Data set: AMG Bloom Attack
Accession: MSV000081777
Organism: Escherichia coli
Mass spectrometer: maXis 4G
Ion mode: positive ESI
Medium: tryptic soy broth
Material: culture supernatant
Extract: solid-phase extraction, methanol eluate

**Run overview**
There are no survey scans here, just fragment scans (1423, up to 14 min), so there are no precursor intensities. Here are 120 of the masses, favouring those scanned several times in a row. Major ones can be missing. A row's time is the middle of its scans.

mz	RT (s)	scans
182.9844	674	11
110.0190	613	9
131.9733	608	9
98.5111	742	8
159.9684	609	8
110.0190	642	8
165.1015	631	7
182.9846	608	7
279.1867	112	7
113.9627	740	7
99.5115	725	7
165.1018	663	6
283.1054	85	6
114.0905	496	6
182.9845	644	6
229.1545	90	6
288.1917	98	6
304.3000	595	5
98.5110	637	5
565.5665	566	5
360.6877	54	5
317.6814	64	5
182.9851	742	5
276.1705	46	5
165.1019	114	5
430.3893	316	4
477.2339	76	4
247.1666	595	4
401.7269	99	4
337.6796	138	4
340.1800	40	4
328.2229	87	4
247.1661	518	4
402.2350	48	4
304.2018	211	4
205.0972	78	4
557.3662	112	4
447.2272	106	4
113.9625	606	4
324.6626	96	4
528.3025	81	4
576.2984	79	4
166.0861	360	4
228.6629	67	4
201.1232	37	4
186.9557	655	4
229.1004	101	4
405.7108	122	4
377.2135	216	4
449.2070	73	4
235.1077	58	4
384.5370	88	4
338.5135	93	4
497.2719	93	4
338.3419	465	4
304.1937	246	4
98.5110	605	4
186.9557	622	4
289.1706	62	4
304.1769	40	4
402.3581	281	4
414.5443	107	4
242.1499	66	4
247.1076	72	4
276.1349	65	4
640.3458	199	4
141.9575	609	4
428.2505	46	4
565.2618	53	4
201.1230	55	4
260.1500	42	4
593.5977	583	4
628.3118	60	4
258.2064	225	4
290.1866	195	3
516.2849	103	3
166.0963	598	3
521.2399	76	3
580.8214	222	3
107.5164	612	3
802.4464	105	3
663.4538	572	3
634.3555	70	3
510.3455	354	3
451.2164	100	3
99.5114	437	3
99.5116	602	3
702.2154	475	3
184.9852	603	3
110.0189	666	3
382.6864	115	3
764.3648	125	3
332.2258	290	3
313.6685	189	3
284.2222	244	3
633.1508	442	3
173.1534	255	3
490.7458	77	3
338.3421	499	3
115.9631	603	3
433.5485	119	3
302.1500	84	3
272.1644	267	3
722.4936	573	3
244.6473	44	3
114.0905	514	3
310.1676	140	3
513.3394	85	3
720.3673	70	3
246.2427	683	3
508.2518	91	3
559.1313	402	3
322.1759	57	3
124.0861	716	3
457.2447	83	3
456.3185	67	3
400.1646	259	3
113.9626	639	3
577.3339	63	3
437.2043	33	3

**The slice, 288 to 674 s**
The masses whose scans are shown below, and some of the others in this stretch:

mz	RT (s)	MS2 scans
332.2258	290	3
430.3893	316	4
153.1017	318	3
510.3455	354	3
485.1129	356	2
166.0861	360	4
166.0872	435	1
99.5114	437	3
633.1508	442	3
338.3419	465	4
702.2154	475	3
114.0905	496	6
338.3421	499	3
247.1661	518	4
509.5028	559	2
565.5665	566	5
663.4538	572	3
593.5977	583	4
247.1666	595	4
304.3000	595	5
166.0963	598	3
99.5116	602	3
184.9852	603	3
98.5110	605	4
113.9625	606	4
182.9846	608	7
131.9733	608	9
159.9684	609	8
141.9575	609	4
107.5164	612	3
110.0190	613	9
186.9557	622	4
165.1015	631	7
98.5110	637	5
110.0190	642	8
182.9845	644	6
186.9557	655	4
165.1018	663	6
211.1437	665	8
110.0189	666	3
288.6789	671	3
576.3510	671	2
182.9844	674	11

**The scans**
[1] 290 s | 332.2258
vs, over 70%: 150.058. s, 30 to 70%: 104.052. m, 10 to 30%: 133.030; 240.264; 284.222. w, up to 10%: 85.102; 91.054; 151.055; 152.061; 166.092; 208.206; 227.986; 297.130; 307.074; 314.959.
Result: Tentative: Met-C12:0 (C17H33NO3S, [M+H]+), CCCCCCCCCCCC(=O)NC(CCSC)C(=O)O, or a close isomer. Branching and double-bond position are not determined by this spectrum.
Fragment ions: 284.222 = C16H30NO3+ | 208.206 = C14H26N+ | 150.058 = C5H12NO2S+ | 133.030 = C5H9O2S+ | 104.052 = C4H10NS+ | 85.102 = C6H13+

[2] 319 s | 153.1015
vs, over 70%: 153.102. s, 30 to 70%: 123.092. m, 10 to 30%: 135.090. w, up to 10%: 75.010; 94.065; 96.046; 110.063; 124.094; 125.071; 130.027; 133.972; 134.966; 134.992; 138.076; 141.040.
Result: Ion C8H13N2O+, likely [M+H]+ of C8H12N2O; structure open. Estimated probability 0.94.
Fragment ions: 153.102 = precursor | 135.090 = C8H11N2+ | 125.071 = C6H9N2O+ | 123.092 = C7H11N2+ | 94.065 = C6H8N+

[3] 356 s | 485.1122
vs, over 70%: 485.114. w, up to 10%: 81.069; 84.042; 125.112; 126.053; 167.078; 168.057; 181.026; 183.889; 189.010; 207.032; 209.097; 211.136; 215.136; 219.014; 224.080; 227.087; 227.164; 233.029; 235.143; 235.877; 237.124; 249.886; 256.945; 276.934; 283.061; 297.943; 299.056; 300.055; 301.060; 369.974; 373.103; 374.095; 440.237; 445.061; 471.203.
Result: Ion formula C23H21F3N2NaO3S+; adduct and structure open. This ion alone may not settle the call. Estimated probability 0.96.
Fragment ions: 485.114 = precursor | 84.042 = C2H7NNaO+

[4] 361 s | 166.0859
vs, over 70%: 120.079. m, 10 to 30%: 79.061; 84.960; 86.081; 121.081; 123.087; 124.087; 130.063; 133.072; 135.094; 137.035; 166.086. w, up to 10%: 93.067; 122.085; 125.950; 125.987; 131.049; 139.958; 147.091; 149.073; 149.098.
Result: Ion formula C9H12NO2+; adduct and structure open. Estimated probability 1.00.
Structure candidates, most likely first: Cinnamic acid, O=C(O)C=Cc1ccccc1 as [M+NH4]+, p=0.22 | Phenylalanine, NC(Cc1ccccc1)C(=O)O as [M+H]+, p=0.05 | something else, p=0.73
Fragment ions: 166.086 = precursor | 131.049 = C9H7O+ | 130.063 = C9H8N+ | 120.079 = C8H10N+

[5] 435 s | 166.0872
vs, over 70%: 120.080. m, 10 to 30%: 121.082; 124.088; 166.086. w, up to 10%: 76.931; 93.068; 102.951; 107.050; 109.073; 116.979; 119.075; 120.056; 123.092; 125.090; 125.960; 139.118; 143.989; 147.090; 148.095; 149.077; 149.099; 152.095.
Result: Ion C9H12NO2+, likely [M+H]+ of C9H11NO2; structure open. Estimated probability 0.95.
Fragment ions: 166.086 = precursor | 120.080 = C8H10N+ | 107.050 = C7H7O+ | 93.068 = C7H9+

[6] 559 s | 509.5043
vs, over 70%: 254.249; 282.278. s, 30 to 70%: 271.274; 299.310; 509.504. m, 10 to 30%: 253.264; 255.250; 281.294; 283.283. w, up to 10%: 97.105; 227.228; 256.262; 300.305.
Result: Ion C32H65N2O2+, likely [M+H]+ of C32H64N2O2; structure open. Estimated probability 0.92. Likely class: Fatty Acyls.
Structure candidates for C32H64N2O2 [M+H]+, most likely first: N-[2-(tetradecanoylamino)ethyl]hexadecanamide, CCCCCCCCCCCCCCCC(=O)NCCNC(=O)CCCCCCCCCCCCC, p=0.50 | something else, p=0.50
Fragment ions: 509.504 = precursor | 282.278 = C18H36NO+ | 281.294 = C18H37N2+ | 271.274 = C16H35N2O+ | 256.262 = C16H34NO+ | 254.249 = C16H32NO+ | 253.264 = C16H33N2+

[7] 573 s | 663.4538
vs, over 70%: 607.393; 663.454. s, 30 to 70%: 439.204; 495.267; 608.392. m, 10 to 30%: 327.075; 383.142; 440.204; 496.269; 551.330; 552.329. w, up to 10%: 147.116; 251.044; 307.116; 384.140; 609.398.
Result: Putatively Tris(2,4-di-tert-butylphenyl)phosphate (C42H63O4P, [M+H]+): CC(C)(C)c1ccc(OP(=O)(Oc2ccc(C(C)(C)C)cc2C(C)(C)C)Oc2ccc(C(C)(C)C)cc2C(C)(C)C)c(C(C)(C)C)c1. Class: Organic phosphoric acids and derivatives.
Fragment ions: 663.454 = precursor | 607.393 = C38H56O4P+ | 551.330 = C34H48O4P+ | 495.267 = C30H40O4P+ | 439.204 = C26H32O4P+ | 383.142 = C22H24O4P+ | 327.075 = C18H16O4P+

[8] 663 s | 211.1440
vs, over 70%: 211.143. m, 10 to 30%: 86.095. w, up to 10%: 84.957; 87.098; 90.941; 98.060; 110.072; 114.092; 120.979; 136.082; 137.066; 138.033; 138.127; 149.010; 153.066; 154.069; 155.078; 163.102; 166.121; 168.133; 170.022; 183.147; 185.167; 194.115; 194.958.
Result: Ion C11H19N2O2+, likely [M+H]+ of C11H18N2O2; structure open. Estimated probability 0.74. Likely class: Carboxylic acids and derivatives.
Structure candidates for C11H18N2O2 [M+H]+, most likely first: Cyclo(proline-leucine), CC(C)CC1NC(=O)C2CCCN2C1=O, p=0.43 | CCCCC1NC(=O)C2CCCN2C1=O, p=0.06 | something else, p=0.51
Fragment ions: 211.143 = precursor | 194.115 = C11H16NO2+ | 183.147 = C10H19N2O+ | 166.121 = C10H16NO+ | 153.066 = C7H9N2O2+ | 138.127 = C9H16N+ | 114.092 = C6H12NO+ | 98.060 = C5H8NO+ | 86.095 = C5H12N+

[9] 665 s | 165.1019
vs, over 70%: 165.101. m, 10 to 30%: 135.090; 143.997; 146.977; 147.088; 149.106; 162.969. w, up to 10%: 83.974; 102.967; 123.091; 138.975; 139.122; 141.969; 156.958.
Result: Best ion formula, uncertain: C9H13N2O+. This scan alone may not settle the call.

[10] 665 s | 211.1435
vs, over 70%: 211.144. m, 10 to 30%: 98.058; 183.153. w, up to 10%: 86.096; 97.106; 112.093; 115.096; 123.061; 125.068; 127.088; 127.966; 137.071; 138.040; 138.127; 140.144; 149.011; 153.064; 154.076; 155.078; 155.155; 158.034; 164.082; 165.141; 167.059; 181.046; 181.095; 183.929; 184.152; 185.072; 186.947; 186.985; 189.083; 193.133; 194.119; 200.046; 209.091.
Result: Best ion formula, uncertain: C11H19N2O2+.

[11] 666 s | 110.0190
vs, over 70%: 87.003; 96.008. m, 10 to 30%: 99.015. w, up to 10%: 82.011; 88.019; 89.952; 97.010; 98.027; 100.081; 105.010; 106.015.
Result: Reads as inorganic or metal-containing ion. Estimated probability 0.81.

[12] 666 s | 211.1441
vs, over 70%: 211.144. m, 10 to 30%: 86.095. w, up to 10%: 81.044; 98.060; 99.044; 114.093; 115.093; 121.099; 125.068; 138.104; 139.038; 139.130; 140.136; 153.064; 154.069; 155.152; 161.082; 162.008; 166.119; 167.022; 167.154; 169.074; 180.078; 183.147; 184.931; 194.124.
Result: [M+H]+ of C11H18N2O2; a weak lead is Cyclo(proline-leucine), CC(C)CC1NC(=O)C2CCCN2C1=O or something close to it. Estimated probability 0.57. Likely class: Carboxylic acids and derivatives.
Fragment ions: 211.144 = precursor | 183.147 = C10H19N2O+ | 167.154 = C10H19N2+ | 155.152 = C9H19N2+ | 153.064 = C7H9N2O2+ | 121.099 = C9H13+ | 99.044 = C5H7O2+ | 98.060 = C5H8NO+ | 86.095 = C5H12N+ | 81.044 = C4H5N2+

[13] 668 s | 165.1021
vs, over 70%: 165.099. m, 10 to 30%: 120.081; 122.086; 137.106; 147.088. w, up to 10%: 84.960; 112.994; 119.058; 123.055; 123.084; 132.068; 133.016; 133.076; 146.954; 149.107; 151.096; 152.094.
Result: Mass differences fit CO to 137.106, CH4O to 133.076, C3H6 to 123.055, CH3NO to 120.081. Fragments with one fitting formula: 120.081 C8H10N+.

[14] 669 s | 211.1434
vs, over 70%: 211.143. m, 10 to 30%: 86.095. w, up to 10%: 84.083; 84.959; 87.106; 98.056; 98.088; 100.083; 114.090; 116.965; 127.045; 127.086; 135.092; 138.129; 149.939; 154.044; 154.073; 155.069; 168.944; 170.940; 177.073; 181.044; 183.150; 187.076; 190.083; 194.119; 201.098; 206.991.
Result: [M+H]+ of C11H18N2O2; a weak lead is Cyclo(proline-leucine), CC(C)CC1NC(=O)C2CCCN2C1=O or something close to it.

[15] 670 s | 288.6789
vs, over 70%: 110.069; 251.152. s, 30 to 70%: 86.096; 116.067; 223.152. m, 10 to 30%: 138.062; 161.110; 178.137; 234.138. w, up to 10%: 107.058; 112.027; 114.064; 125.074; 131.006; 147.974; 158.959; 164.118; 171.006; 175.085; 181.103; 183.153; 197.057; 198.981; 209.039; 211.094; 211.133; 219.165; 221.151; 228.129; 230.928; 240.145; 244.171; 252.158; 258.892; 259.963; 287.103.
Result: Fragments with one fitting formula: 86.096 C5H12N+.

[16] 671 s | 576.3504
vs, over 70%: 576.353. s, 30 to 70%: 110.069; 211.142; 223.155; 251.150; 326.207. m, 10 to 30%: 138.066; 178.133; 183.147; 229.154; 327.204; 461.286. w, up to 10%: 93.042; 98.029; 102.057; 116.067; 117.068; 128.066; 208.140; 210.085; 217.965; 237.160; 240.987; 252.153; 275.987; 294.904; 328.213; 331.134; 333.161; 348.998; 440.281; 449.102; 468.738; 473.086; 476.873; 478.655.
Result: Ion C28H46N7O6+, likely [M+H]+ of C28H45N7O6; structure open. Estimated probability 0.94.
Structure candidates for C28H45N7O6 [M+H]+, most likely first: CC(C)CC(NC(=O)C1CCCN1C(=O)C(CC(C)C)NC(=O)C(N)Cc1cnc[nH]1)C(=O)N1CCCC1C(=O)O, p=0.13 | CCC(C)C(NC(=O)C1CCCN1C(=O)C(NC(=O)C(N)Cc1cnc[nH]1)C(C)CC)C(=O)N1CCCC1C(=O)O (in silico), p=0.04 | CCC(C)C(NC(=O)C(N)Cc1cnc[nH]1)C(=O)N1CCCC1C(=O)NC(CC(C)C)C(=O)N1CCCC1C(=O)O (in silico), p=0.03 | something else, p=0.80
Fragment ions: 576.353 = precursor | 331.134 = C11H19N6O6+ | 229.154 = C11H21N2O3+ | 223.155 = C11H19N4O+ | 211.142 = C11H19N2O2+ | 208.140 = C6H18N5O3+ | 178.133 = C10H16N3+ | 138.066 = C6H8N3O+ | 117.068 = C9H9+ | 110.069 = C5H8N3+

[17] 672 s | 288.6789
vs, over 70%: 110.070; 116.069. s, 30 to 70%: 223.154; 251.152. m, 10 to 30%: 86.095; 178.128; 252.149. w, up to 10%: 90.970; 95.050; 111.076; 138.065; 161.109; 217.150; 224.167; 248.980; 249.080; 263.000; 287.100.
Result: Fragments with one fitting formula: 86.095 C5H12N+.

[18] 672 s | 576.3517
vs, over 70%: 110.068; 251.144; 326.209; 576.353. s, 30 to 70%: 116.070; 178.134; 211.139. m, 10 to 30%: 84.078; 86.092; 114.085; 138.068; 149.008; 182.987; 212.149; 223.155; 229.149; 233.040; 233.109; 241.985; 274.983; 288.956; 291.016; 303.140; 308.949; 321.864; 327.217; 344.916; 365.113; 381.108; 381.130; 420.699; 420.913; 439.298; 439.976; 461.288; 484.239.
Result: Best ion formula, uncertain: C28H46N7O6+. Estimated probability 0.58.
Structure candidates for C28H45N7O6 [M+H]+, most likely first: CC(C)CC(NC(=O)C1CCCN1C(=O)C(CC(C)C)NC(=O)C(N)Cc1cnc[nH]1)C(=O)N1CCCC1C(=O)O, p=0.18 | CCC(C)C(NC(=O)C1CCCN1C(=O)C(NC(=O)C(N)Cc1cnc[nH]1)C(C)CC)C(=O)N1CCCC1C(=O)O (in silico), p=0.05 | CC(C)CC(N)C(=O)NC(Cc1cnc[nH]1)C(=O)N1CCCC1C(=O)NC(CC(C)C)C(=O)N1CCCC1C(=O)O (in silico), p=0.05 | something else, p=0.72
Fragment ions: 576.353 = precursor | 439.298 = C21H39N6O4+ | 303.140 = C10H19N6O5+ | 233.040 = C8H5N6O3+ | 212.149 = C9H18N5O+ | 211.139 = C6H19N4O4+ | 178.134 = C10H16N3+ | 116.070 = C5H10NO2+

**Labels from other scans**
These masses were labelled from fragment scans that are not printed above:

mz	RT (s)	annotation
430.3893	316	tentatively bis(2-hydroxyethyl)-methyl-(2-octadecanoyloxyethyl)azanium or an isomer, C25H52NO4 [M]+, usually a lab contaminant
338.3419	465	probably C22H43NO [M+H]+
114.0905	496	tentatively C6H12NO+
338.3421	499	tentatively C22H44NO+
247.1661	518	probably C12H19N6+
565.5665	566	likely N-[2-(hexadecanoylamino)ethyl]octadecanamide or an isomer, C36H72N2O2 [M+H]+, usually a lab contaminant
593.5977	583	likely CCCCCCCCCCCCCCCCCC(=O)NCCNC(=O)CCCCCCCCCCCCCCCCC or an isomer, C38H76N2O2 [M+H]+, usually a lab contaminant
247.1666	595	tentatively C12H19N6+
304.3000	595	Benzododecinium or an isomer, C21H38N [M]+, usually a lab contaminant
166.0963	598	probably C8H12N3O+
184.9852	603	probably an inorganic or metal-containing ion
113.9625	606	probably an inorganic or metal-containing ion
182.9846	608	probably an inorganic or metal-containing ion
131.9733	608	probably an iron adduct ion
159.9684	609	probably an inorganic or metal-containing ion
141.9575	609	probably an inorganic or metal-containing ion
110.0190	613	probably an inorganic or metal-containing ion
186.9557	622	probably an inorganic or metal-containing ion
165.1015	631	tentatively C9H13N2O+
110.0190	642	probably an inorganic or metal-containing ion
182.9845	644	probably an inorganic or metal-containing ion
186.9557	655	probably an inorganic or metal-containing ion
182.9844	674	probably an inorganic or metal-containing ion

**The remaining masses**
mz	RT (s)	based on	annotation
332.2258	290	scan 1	tentatively Met-C12:0 or an isomer, C17H33NO3S [M+H]+
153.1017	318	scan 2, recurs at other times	probably C8H12N2O [M+H]+ (perhaps background, or a peak's tail)
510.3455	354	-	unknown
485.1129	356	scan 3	probably C23H21F3N2NaO3S+
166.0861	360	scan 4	C9H12NO2+
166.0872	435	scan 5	probably C9H11NO2 [M+H]+
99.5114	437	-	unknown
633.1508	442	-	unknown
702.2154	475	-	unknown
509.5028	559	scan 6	probably C32H64N2O2 [M+H]+
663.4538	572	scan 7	putatively Tris(2,4-di-tert-butylphenyl)phosphate, C42H63O4P [M+H]+, usually a lab contaminant
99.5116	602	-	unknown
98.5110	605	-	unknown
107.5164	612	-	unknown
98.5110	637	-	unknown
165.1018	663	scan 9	tentatively C9H13N2O+
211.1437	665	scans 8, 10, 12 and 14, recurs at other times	tentatively Cyclo(proline-leucine) or an isomer, C11H18N2O2 [M+H]+ (perhaps background, or a peak's tail)
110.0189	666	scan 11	probably an inorganic or metal-containing ion
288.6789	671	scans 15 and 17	unknown
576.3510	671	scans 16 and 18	probably C28H45N7O6 [M+H]+